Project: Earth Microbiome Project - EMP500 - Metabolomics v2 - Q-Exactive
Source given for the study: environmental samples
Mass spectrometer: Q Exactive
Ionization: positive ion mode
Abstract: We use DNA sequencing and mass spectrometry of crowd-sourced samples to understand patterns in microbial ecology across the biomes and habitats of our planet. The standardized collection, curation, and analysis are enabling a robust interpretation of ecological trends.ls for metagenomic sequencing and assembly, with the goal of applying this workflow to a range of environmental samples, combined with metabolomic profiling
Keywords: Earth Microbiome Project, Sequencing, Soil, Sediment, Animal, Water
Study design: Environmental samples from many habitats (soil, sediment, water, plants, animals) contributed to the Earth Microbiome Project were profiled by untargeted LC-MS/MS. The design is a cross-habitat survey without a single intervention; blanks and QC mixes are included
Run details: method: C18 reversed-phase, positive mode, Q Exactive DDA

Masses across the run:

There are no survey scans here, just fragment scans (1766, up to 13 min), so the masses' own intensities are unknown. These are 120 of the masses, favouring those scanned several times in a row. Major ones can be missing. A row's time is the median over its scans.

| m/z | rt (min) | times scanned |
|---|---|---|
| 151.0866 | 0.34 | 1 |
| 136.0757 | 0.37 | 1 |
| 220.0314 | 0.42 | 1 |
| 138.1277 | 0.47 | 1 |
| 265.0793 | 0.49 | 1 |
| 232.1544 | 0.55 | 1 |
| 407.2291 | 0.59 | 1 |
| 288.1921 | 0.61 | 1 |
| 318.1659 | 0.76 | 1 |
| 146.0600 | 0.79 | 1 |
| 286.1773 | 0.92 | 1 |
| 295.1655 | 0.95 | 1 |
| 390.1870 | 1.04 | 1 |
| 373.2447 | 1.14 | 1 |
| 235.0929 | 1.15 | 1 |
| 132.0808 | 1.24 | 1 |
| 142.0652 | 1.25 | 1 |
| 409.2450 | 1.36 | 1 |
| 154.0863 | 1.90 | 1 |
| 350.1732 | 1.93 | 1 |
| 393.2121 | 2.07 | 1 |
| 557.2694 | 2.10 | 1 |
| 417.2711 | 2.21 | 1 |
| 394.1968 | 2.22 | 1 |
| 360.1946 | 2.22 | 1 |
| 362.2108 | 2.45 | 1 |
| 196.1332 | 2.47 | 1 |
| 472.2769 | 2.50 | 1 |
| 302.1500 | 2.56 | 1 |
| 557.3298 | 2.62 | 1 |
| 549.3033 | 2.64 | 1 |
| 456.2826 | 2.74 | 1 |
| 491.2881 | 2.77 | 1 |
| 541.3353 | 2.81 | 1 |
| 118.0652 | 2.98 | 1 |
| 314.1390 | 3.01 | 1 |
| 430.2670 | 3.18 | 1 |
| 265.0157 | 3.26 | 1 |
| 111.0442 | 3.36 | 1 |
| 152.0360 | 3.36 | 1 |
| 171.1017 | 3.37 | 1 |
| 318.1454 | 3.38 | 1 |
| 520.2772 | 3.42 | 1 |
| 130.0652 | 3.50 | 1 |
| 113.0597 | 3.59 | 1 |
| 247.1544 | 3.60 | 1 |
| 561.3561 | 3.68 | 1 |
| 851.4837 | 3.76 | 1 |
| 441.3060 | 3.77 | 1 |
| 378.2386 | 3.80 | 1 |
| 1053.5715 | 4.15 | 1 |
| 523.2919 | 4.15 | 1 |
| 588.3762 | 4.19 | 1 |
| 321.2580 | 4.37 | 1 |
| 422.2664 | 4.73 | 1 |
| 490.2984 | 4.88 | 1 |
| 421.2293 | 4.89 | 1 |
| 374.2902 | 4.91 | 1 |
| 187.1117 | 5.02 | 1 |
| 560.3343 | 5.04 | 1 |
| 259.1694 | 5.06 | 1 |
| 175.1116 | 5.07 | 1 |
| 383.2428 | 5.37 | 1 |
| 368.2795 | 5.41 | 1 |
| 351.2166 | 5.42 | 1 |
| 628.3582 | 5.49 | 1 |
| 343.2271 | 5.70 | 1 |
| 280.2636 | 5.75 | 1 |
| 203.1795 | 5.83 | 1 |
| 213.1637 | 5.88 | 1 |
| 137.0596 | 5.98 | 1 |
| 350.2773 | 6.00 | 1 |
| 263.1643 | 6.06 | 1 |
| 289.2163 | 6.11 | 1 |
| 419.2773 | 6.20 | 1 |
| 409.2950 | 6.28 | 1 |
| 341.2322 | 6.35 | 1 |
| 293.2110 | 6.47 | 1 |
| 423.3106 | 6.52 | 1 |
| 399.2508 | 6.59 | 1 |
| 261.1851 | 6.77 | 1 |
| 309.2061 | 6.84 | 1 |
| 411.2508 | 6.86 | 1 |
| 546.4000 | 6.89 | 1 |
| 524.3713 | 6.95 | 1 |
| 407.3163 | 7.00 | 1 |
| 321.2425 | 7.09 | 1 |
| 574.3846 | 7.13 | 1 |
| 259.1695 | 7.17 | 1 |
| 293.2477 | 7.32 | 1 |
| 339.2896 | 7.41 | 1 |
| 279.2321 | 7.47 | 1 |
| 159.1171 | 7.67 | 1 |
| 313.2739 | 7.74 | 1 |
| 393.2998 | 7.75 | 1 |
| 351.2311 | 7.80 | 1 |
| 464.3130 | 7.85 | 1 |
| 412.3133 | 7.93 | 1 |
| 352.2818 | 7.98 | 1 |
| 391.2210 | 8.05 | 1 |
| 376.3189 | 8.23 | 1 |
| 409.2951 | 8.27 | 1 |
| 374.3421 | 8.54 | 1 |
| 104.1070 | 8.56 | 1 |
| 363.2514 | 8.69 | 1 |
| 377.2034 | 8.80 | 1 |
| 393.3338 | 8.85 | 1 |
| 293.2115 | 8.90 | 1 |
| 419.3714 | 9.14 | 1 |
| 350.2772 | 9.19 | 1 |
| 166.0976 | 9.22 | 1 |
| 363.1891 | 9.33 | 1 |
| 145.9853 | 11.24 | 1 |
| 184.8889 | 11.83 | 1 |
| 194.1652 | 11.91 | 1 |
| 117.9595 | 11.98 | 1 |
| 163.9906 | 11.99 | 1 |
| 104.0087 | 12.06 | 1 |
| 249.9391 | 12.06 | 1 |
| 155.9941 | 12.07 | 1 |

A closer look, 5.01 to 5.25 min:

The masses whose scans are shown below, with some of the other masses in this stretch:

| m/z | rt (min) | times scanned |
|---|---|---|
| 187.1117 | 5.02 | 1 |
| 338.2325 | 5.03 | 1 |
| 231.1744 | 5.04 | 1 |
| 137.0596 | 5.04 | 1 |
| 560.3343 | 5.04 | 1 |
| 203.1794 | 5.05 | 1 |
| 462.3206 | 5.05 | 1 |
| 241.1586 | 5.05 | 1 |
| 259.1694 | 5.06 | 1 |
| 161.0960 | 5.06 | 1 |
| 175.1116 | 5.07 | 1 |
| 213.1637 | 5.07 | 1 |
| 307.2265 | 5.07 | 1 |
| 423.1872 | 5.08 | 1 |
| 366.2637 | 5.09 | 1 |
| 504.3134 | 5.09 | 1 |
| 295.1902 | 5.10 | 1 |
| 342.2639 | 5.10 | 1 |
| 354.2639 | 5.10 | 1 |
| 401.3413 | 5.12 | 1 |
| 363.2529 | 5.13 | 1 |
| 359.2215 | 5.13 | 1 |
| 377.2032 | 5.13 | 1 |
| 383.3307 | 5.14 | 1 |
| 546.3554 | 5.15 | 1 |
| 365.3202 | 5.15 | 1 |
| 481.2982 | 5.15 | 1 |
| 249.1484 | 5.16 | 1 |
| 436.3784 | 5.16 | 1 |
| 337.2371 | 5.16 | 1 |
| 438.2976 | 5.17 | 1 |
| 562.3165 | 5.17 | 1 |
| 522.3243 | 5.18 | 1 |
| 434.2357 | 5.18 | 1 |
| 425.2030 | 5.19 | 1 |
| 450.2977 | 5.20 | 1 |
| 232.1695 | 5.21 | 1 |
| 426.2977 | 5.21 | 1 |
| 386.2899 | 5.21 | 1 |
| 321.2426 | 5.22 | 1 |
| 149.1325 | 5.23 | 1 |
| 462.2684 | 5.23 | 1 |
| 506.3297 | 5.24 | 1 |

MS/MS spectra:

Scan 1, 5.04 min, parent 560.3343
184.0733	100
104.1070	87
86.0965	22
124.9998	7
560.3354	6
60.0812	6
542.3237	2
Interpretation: C28H51NO8P+; most likely C28H50NO8P as [M+H]+. No structure assigned. (p = 0.98). Class: Glycerophospholipids.
Annotated peaks: 60.0812 = C3H10N+; 86.0965 = C5H12N+; 104.1070 = C5H14NO+; 124.9998 = C2H6O4P+; 184.0733 = C5H15NO4P+; 560.3354 = C28H51NO8P+ precursor

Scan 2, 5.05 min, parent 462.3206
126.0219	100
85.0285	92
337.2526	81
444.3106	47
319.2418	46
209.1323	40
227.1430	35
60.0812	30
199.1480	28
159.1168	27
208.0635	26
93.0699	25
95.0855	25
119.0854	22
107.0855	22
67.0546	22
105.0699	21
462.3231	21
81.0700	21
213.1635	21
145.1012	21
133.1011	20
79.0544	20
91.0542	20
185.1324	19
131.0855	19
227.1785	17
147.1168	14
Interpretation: Ion formula C27H44NO5+; adduct and structure open. This scan alone may not settle the call. (p = 0.90).
Annotated peaks: 60.0812 = C3H10N+; 67.0546 = C5H7+; 79.0544 = C6H7+; 81.0700 = C6H9+; 85.0285 = C4H5O2+; 91.0542 = C7H7+; 93.0699 = C7H9+; 95.0855 = C7H11+; 105.0699 = C8H9+; 107.0855 = C8H11+; 119.0854 = C9H11+; 131.0855 = C10H11+; 133.1011 = C10H13+; 145.1012 = C11H13+; 147.1168 = C11H15+; 159.1168 = C12H15+; 185.1324 = C14H17+; 199.1480 = C15H19+; 209.1323 = C16H17+; 213.1635 = C16H21+; 227.1430 = C16H19O+; 227.1785 = C17H23+; 319.2418 = C24H31+; 337.2526 = C24H33O+; 444.3106 = C27H42NO4+; 462.3231 = C27H44NO5+ precursor

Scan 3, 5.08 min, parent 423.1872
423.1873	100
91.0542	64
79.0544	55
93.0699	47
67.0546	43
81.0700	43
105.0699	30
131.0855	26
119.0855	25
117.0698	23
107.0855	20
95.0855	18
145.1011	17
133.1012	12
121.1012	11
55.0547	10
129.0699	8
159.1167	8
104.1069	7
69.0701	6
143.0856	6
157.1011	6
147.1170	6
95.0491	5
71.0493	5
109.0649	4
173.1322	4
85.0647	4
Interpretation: Tentative formulas, best first: C19H27N4O7+, score 0.38. Small ions: 173.1322 C13H17+, 159.1167 C12H15+, 157.1011 C12H13+, 147.1170 C11H15+, 145.1011 C11H13+, 143.0856 C11H11+, 133.1012 C10H13+, 131.0855 C10H11+, 129.0699 C10H9+, 121.1012 C9H13+, 119.0855 C9H11+, 117.0698 C9H9+, 109.0649 C7H9O+, 107.0855 C8H11+, 105.0699 C8H9+, 104.1069 C5H14NO+, 95.0855 C7H11+, 95.0491 C6H7O+, 93.0699 C7H9+, 91.0542 C7H7+, 85.0647 C5H9O+, 81.0700 C6H9+, 79.0544 C6H7+, 71.0493 C4H7O+, 69.0701 C5H9+, 67.0546 C5H7+, 55.0547 C4H7+. Possible markers: 91.0542 (benzyl or tropylium).

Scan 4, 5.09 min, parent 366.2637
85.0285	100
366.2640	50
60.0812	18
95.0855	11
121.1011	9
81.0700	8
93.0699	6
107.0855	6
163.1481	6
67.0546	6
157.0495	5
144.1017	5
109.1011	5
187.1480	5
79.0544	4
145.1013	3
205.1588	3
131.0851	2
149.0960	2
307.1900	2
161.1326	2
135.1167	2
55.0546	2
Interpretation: CAR 14:3, C21H35NO4, [M+H]+; acylcarnitine by its class-specific fragments. Double-bond position and branching are not determined.
Annotated peaks: 60.0812 = C3H10N+; 67.0546 = C5H7+; 81.0700 = C6H9+; 85.0285 = C4H5O2+; 93.0699 = C7H9+; 95.0855 = C7H11+; 107.0855 = C8H11+; 109.1011 = C8H13+; 121.1011 = C9H13+; 144.1017 = C7H14NO2+; 157.0495 = C7H9O4+; 163.1481 = C12H19+; 187.1480 = C14H19+; 366.2640 = C21H36NO4+ precursor

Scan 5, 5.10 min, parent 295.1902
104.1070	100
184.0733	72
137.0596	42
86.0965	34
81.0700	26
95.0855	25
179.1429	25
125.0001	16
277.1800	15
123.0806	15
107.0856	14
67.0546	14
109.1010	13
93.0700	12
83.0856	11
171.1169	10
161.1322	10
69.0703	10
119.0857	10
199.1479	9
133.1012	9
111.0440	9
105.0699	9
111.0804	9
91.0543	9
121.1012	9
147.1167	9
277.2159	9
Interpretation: Mass differences fit H2O to 277.1800. Small ions: 161.1322 C12H17+, 147.1167 C11H15+, 133.1012 C10H13+, 123.0806 C8H11O+, 121.1012 C9H13+, 119.0857 C9H11+, 111.0804 C7H11O+, 111.0440 C6H7O2+, 109.1010 C8H13+, 107.0856 C8H11+, 105.0699 C8H9+, 104.1070 C5H14NO+, 95.0855 C7H11+, 93.0700 C7H9+, 91.0543 C7H7+, 86.0965 C5H12N+, 83.0856 C6H11+, 81.0700 C6H9+, 69.0703 C5H9+, 67.0546 C5H7+. Possible markers: 104.1070 (choline).

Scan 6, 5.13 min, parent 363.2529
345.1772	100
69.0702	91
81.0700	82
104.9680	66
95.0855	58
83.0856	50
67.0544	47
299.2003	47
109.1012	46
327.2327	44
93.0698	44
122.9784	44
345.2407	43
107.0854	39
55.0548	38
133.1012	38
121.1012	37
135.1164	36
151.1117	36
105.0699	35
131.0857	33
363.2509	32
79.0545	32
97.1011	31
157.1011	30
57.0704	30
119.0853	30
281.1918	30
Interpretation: Ion formula C22H35O4+; adduct and structure open. (p = 1.00).
Annotated peaks: 55.0548 = C4H7+; 57.0704 = C4H9+; 67.0544 = C5H7+; 69.0702 = C5H9+; 79.0545 = C6H7+; 81.0700 = C6H9+; 83.0856 = C6H11+; 93.0698 = C7H9+; 95.0855 = C7H11+; 97.1011 = C7H13+; 105.0699 = C8H9+; 107.0854 = C8H11+; 109.1012 = C8H13+; 119.0853 = C9H11+; 121.1012 = C9H13+; 131.0857 = C10H11+; 133.1012 = C10H13+; 135.1164 = C10H15+; 151.1117 = C10H15O+; 157.1011 = C12H13+; 299.2003 = C20H27O2+; 327.2327 = C22H31O2+; 363.2509 = C22H35O4+ precursor

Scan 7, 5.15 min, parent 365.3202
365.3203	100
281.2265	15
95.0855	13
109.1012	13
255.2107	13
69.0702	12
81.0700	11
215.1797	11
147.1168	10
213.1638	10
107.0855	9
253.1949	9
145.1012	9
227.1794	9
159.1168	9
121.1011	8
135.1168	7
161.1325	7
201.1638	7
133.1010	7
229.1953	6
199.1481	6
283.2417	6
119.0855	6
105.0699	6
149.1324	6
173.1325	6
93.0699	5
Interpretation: Ion formula C27H41+; adduct and structure open. (p = 0.99). Class: Steroids and steroid derivatives.
Annotated peaks: 69.0702 = C5H9+; 81.0700 = C6H9+; 93.0699 = C7H9+; 95.0855 = C7H11+; 105.0699 = C8H9+; 107.0855 = C8H11+; 109.1012 = C8H13+; 119.0855 = C9H11+; 121.1011 = C9H13+; 133.1010 = C10H13+; 135.1168 = C10H15+; 145.1012 = C11H13+; 147.1168 = C11H15+; 149.1324 = C11H17+; 159.1168 = C12H15+; 161.1325 = C12H17+; 173.1325 = C13H17+; 199.1481 = C15H19+; 201.1638 = C15H21+; 213.1638 = C16H21+; 215.1797 = C16H23+; 227.1794 = C17H23+; 229.1953 = C17H25+; 253.1949 = C19H25+; 255.2107 = C19H27+; 281.2265 = C21H29+; 283.2417 = C21H31+; 365.3203 = C27H41+ precursor

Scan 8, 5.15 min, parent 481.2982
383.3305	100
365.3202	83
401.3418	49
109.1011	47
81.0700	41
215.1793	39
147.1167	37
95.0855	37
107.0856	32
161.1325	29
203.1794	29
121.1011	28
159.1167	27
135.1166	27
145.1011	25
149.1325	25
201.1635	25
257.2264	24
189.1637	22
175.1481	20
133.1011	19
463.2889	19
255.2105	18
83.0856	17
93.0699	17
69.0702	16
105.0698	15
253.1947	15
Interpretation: Ion formula C27H45O5S+; adduct and structure open. (p = 0.95). Class: Steroids and steroid derivatives.
Annotated peaks: 69.0702 = C5H9+; 81.0700 = C6H9+; 83.0856 = C6H11+; 93.0699 = C7H9+; 95.0855 = C7H11+; 105.0698 = C8H9+; 107.0856 = C8H11+; 109.1011 = C8H13+; 121.1011 = C9H13+; 133.1011 = C10H13+; 135.1166 = C10H15+; 145.1011 = C11H13+; 147.1167 = C11H15+; 149.1325 = C11H17+; 159.1167 = C12H15+; 161.1325 = C12H17+; 175.1481 = C13H19+; 189.1637 = C14H21+; 201.1635 = C15H21+; 203.1794 = C15H23+; 215.1793 = C16H23+; 253.1947 = C19H25+; 255.2105 = C19H27+; 257.2264 = C19H29+; 383.3305 = C27H43O+; 401.3418 = C27H45O2+; 463.2889 = C27H43O4S+

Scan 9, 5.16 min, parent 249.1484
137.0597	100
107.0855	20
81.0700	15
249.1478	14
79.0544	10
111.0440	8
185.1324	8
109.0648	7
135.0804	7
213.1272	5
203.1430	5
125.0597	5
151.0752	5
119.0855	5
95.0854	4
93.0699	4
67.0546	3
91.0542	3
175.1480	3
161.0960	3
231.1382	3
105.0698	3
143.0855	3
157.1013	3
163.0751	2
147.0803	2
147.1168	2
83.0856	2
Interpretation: C15H21O3+; most likely C15H20O3 as [M+H]+. No structure assigned. (p = 0.79).
Annotated peaks: 79.0544 = C6H7+; 81.0700 = C6H9+; 93.0699 = C7H9+; 95.0854 = C7H11+; 107.0855 = C8H11+; 109.0648 = C7H9O+; 111.0440 = C6H7O2+; 119.0855 = C9H11+; 125.0597 = C7H9O2+; 135.0804 = C9H11O+; 137.0597 = C8H9O2+; 151.0752 = C9H11O2+; 185.1324 = C14H17+; 203.1430 = C14H19O+; 213.1272 = C15H17O+; 249.1478 = C15H21O3+ precursor

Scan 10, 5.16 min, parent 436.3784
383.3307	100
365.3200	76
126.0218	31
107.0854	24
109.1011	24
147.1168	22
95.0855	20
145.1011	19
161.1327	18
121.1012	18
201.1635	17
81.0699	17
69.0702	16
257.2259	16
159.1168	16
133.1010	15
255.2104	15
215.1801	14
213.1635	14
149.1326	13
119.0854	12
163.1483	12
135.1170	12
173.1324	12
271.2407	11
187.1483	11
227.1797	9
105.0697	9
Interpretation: Ion formula C27H50NO3+; adduct and structure open. (p = 1.00). Class: Steroids and steroid derivatives.
Annotated peaks: 69.0702 = C5H9+; 81.0699 = C6H9+; 95.0855 = C7H11+; 105.0697 = C8H9+; 107.0854 = C8H11+; 109.1011 = C8H13+; 119.0854 = C9H11+; 121.1012 = C9H13+; 133.1010 = C10H13+; 135.1170 = C10H15+; 145.1011 = C11H13+; 147.1168 = C11H15+; 149.1326 = C11H17+; 159.1168 = C12H15+; 161.1327 = C12H17+; 163.1483 = C12H19+; 173.1324 = C13H17+; 187.1483 = C14H19+; 201.1635 = C15H21+; 213.1635 = C16H21+; 215.1801 = C16H23+; 227.1797 = C17H23+; 365.3200 = C27H41+; 383.3307 = C27H43O+
Structure candidates for C27H46O3 [M+NH4]+, most likely first: CC(C)=CCCC(C)C1CCC2C3C(O)CC4CC(O)CCC4(C)C3CC(O)C12C, p=16%; not listed, p=84%

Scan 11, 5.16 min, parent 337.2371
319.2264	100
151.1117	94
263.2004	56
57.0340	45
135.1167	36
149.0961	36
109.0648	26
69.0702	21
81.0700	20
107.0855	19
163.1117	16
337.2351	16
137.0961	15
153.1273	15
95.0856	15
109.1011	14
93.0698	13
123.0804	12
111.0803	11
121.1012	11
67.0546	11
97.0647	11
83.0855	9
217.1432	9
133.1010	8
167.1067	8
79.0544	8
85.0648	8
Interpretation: Ion formula C20H33O4+; adduct and structure open. (p = 1.00).
Annotated peaks: 57.0340 = C3H5O+; 67.0546 = C5H7+; 69.0702 = C5H9+; 79.0544 = C6H7+; 81.0700 = C6H9+; 83.0855 = C6H11+; 85.0648 = C5H9O+; 93.0698 = C7H9+; 95.0856 = C7H11+; 97.0647 = C6H9O+; 107.0855 = C8H11+; 109.0648 = C7H9O+; 109.1011 = C8H13+; 111.0803 = C7H11O+; 121.1012 = C9H13+; 123.0804 = C8H11O+; 133.1010 = C10H13+; 135.1167 = C10H15+; 137.0961 = C9H13O+; 149.0961 = C10H13O+; 151.1117 = C10H15O+; 153.1273 = C10H17O+; 163.1117 = C11H15O+; 167.1067 = C10H15O2+; 217.1432 = C11H21O4+; 263.2004 = C17H27O2+; 319.2264 = C20H31O3+; 337.2351 = C20H33O4+ precursor

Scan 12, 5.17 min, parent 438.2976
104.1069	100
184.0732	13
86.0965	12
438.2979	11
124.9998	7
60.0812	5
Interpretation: A weak lead: LPC O-13:1, C21H44NO6P, [M+H]+. (p = 0.54).
Annotated peaks: 60.0812 = C3H10N+; 86.0965 = C5H12N+; 104.1069 = C5H14NO+; 124.9998 = C2H6O4P+; 184.0732 = C5H15NO4P+; 438.2979 = C21H45NO6P+ precursor

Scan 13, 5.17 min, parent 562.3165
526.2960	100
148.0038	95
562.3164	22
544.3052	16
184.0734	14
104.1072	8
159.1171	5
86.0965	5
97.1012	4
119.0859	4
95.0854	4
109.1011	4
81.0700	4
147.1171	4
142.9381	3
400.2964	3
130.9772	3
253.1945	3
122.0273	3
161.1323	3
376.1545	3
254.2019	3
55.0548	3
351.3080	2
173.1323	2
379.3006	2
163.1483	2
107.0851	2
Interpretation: Ion formula probably C29H49NNaO6S+. (p = 0.55).
Annotated peaks: 86.0965 = C5H12N+; 95.0854 = C7H11+; 97.1012 = C7H13+; 104.1072 = C5H14NO+; 109.1011 = C8H13+; 119.0859 = C9H11+; 159.1171 = C12H15+; 544.3052 = C29H47NNaO5S+; 562.3164 = C29H49NNaO6S+ precursor
Structure candidates for C29H49NO6S [M+Na]+, most likely first: CC(=O)OC1CC2CC(C)CCC2(C)C2CCC3(C)C(C(C)CCC(=O)NCCS(=O)(=O)O)CCC3C12, p=15%; CCC1C(=O)C2C3CCC(C(C)CC(C)C(=O)NCCS(=O)(=O)O)C3(C)CCC2C2(C)CCC(O)CC12, p=4%; not listed, p=81%

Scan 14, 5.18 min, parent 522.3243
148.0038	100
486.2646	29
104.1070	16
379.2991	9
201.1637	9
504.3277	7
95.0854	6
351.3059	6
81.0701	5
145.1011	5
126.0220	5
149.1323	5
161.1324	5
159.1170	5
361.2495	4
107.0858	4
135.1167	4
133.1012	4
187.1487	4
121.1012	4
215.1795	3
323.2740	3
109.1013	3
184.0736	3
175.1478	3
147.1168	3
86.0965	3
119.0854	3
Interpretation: Ion formula C29H48NO5S+; adduct and structure open. (p = 0.90). Class: Steroids and steroid derivatives. This scan alone may not settle the call.
Annotated peaks: 81.0701 = C6H9+; 95.0854 = C7H11+; 104.1070 = C5H14NO+; 107.0858 = C8H11+; 126.0220 = C2H8NO3S+; 145.1011 = C11H13+; 149.1323 = C11H17+; 159.1170 = C12H15+; 161.1324 = C12H17+; 201.1637 = C15H21+; 351.3059 = C26H39+; 379.2991 = C27H39O+

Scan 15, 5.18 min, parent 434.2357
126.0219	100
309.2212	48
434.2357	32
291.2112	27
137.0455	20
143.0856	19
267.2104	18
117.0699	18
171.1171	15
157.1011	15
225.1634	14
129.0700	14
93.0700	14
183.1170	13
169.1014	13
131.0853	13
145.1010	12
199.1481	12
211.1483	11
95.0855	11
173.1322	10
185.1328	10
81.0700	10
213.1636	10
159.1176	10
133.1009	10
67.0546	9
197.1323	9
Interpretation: A weak lead: FA 22:6;O amide of taurine, C24H37NO5S, [M+H-H2O]+. (p = 0.77).
Annotated peaks: 67.0546 = C5H7+; 81.0700 = C6H9+; 93.0700 = C7H9+; 95.0855 = C7H11+; 117.0699 = C9H9+; 126.0219 = C2H8NO3S+; 129.0700 = C10H9+; 131.0853 = C10H11+; 133.1009 = C10H13+; 143.0856 = C11H11+; 145.1010 = C11H13+; 157.1011 = C12H13+; 159.1176 = C12H15+; 169.1014 = C13H13+; 171.1171 = C13H15+; 173.1322 = C13H17+; 183.1170 = C14H15+; 185.1328 = C14H17+; 197.1323 = C15H17+; 199.1481 = C15H19+; 211.1483 = C16H19+; 213.1636 = C16H21+; 225.1634 = C17H21+; 267.2104 = C20H27+; 291.2112 = C22H27+; 309.2212 = C22H29O+; 434.2357 = C24H36NO4S+ precursor

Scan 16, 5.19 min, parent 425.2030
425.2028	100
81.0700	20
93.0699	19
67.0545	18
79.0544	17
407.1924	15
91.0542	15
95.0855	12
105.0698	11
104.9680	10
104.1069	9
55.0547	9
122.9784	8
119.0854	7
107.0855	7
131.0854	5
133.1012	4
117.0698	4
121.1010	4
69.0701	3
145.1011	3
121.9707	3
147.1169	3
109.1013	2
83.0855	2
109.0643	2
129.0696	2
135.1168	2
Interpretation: Tentative formulas, best first: C19H29N4O7+, score 0.40. Mass differences fit H2O to 407.1924. Small ions: 147.1169 C11H15+, 145.1011 C11H13+, 135.1168 C10H15+, 133.1012 C10H13+, 131.0854 C10H11+, 129.0696 C10H9+, 121.1010 C9H13+, 119.0854 C9H11+, 117.0698 C9H9+, 109.1013 C8H13+, 109.0643 C7H9O+, 107.0855 C8H11+, 105.0698 C8H9+, 104.1069 C5H14NO+, 95.0855 C7H11+, 93.0699 C7H9+, 91.0542 C7H7+, 83.0855 C6H11+, 81.0700 C6H9+, 79.0544 C6H7+, 69.0701 C5H9+, 67.0545 C5H7+, 55.0547 C4H7+. Possible markers: 104.1069 (choline), 91.0542 (benzyl or tropylium).

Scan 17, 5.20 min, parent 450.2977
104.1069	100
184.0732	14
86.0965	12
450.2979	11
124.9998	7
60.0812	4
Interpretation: A weak lead: LPC O-14:2, C22H44NO6P, [M+H]+. (p = 0.80).
Annotated peaks: 60.0812 = C3H10N+; 86.0965 = C5H12N+; 104.1069 = C5H14NO+; 124.9998 = C2H6O4P+; 184.0732 = C5H15NO4P+; 450.2979 = C22H45NO6P+ precursor

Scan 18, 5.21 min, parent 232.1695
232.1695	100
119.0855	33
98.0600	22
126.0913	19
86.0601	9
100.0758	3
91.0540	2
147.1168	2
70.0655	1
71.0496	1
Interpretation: Ion formula C15H22NO+; adduct and structure open. (p = 1.00). Class: Benzene and substituted derivatives.
Annotated peaks: 86.0601 = C4H8NO+; 91.0540 = C7H7+; 98.0600 = C5H8NO+; 100.0758 = C5H10NO+; 119.0855 = C9H11+; 126.0913 = C7H12NO+; 147.1168 = C11H15+; 232.1695 = C15H22NO+ precursor

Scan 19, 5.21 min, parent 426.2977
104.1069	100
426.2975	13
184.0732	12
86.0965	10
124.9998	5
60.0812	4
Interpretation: A weak lead: LPC O-12:0, C20H44NO6P, [M+H]+. (p = 0.64).
Annotated peaks: 60.0812 = C3H10N+; 86.0965 = C5H12N+; 104.1069 = C5H14NO+; 124.9998 = C2H6O4P+; 184.0732 = C5H15NO4P+; 426.2975 = C20H45NO6P+ precursor

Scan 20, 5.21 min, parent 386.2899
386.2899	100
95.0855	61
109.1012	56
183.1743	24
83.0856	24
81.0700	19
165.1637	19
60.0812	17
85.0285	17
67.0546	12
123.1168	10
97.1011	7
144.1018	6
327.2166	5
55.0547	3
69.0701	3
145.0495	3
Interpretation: Ion formula C21H40NO5+; adduct and structure open. (p = 1.00).
Annotated peaks: 55.0547 = C4H7+; 60.0812 = C3H10N+; 67.0546 = C5H7+; 69.0701 = C5H9+; 81.0700 = C6H9+; 83.0856 = C6H11+; 85.0285 = C4H5O2+; 95.0855 = C7H11+; 97.1011 = C7H13+; 109.1012 = C8H13+; 123.1168 = C9H15+; 144.1018 = C7H14NO2+; 145.0495 = C6H9O4+; 165.1637 = C12H21+; 183.1743 = C12H23O+; 327.2166 = C18H31O5+; 386.2899 = C21H40NO5+ precursor

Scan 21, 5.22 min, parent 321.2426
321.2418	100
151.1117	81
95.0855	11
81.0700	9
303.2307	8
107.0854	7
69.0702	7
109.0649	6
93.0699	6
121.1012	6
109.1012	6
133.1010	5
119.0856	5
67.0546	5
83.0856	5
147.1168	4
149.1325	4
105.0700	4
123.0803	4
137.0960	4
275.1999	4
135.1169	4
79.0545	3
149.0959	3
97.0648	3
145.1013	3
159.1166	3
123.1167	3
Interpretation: C20H33O3+; most likely C20H32O3 as [M+H]+. No structure assigned. (p = 0.82).
Annotated peaks: 67.0546 = C5H7+; 69.0702 = C5H9+; 81.0700 = C6H9+; 83.0856 = C6H11+; 93.0699 = C7H9+; 95.0855 = C7H11+; 105.0700 = C8H9+; 107.0854 = C8H11+; 109.0649 = C7H9O+; 109.1012 = C8H13+; 119.0856 = C9H11+; 121.1012 = C9H13+; 123.0803 = C8H11O+; 133.1010 = C10H13+; 135.1169 = C10H15+; 137.0960 = C9H13O+; 147.1168 = C11H15+; 149.1325 = C11H17+; 151.1117 = C10H15O+; 275.1999 = C18H27O2+; 321.2418 = C20H33O3+ precursor
Structure candidates for C20H32O3 [M+H]+, most likely first: 11-(3,4-dimethyl-5-propylfuran-2-yl)undec-10-enoic acid, CCCc1oc(C=CCCCCCCCCC(=O)O)c(C)c1C, p=19%; 6-Oxocativic acid, CC1=CC(=O)C2C(C)(C)CCCC2(C)C1CCC(C)CC(=O)O, p=16%; not listed, p=65%

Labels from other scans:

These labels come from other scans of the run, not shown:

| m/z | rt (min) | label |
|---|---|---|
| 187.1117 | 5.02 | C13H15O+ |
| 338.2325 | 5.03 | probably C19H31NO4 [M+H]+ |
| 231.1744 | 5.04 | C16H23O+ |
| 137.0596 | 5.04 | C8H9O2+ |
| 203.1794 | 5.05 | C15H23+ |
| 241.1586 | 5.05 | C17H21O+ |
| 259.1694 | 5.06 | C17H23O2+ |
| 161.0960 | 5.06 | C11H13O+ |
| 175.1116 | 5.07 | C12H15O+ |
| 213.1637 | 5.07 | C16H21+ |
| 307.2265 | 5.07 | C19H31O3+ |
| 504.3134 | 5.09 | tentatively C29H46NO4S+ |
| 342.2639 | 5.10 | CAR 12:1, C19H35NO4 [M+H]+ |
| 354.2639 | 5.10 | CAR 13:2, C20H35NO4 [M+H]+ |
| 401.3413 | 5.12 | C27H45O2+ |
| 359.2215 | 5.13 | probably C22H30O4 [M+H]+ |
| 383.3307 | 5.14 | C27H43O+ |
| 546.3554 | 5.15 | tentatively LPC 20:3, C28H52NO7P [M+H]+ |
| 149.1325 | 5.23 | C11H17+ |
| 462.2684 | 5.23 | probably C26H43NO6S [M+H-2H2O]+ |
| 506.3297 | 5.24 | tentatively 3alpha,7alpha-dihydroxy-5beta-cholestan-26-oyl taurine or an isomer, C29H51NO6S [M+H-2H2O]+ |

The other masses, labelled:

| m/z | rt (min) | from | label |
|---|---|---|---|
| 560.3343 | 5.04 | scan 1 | probably C28H50NO8P [M+H]+ |
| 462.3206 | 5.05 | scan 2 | probably C27H44NO5+ |
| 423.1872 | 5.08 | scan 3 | unlabelled |
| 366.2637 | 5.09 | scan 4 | CAR 14:3, C21H35NO4 [M+H]+ |
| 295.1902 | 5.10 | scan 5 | unlabelled |
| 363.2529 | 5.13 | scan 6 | C22H35O4+ |
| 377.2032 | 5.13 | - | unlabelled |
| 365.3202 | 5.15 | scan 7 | C27H41+ |
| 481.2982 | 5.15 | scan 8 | C27H45O5S+ |
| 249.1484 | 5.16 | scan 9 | probably C15H20O3 [M+H]+ |
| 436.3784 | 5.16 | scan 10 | C27H50NO3+ |
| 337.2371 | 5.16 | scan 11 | C20H33O4+ |
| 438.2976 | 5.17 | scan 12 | tentatively LPC O-13:1, C21H44NO6P [M+H]+ |
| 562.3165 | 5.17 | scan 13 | tentatively C29H49NNaO6S+ |
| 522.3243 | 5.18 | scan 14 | probably C29H48NO5S+ |
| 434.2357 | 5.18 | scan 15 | tentatively FA 22:6;O amide of taurine, C24H37NO5S [M+H-H2O]+ |
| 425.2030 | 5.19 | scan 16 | unlabelled |
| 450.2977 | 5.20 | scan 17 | tentatively LPC O-14:2, C22H44NO6P [M+H]+ |
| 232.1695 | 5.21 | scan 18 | C15H22NO+ |
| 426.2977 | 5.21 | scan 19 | tentatively LPC O-12:0, C20H44NO6P [M+H]+, often an added standard |
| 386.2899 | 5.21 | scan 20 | C21H40NO5+ |
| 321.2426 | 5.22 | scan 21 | probably C20H32O3 [M+H]+ |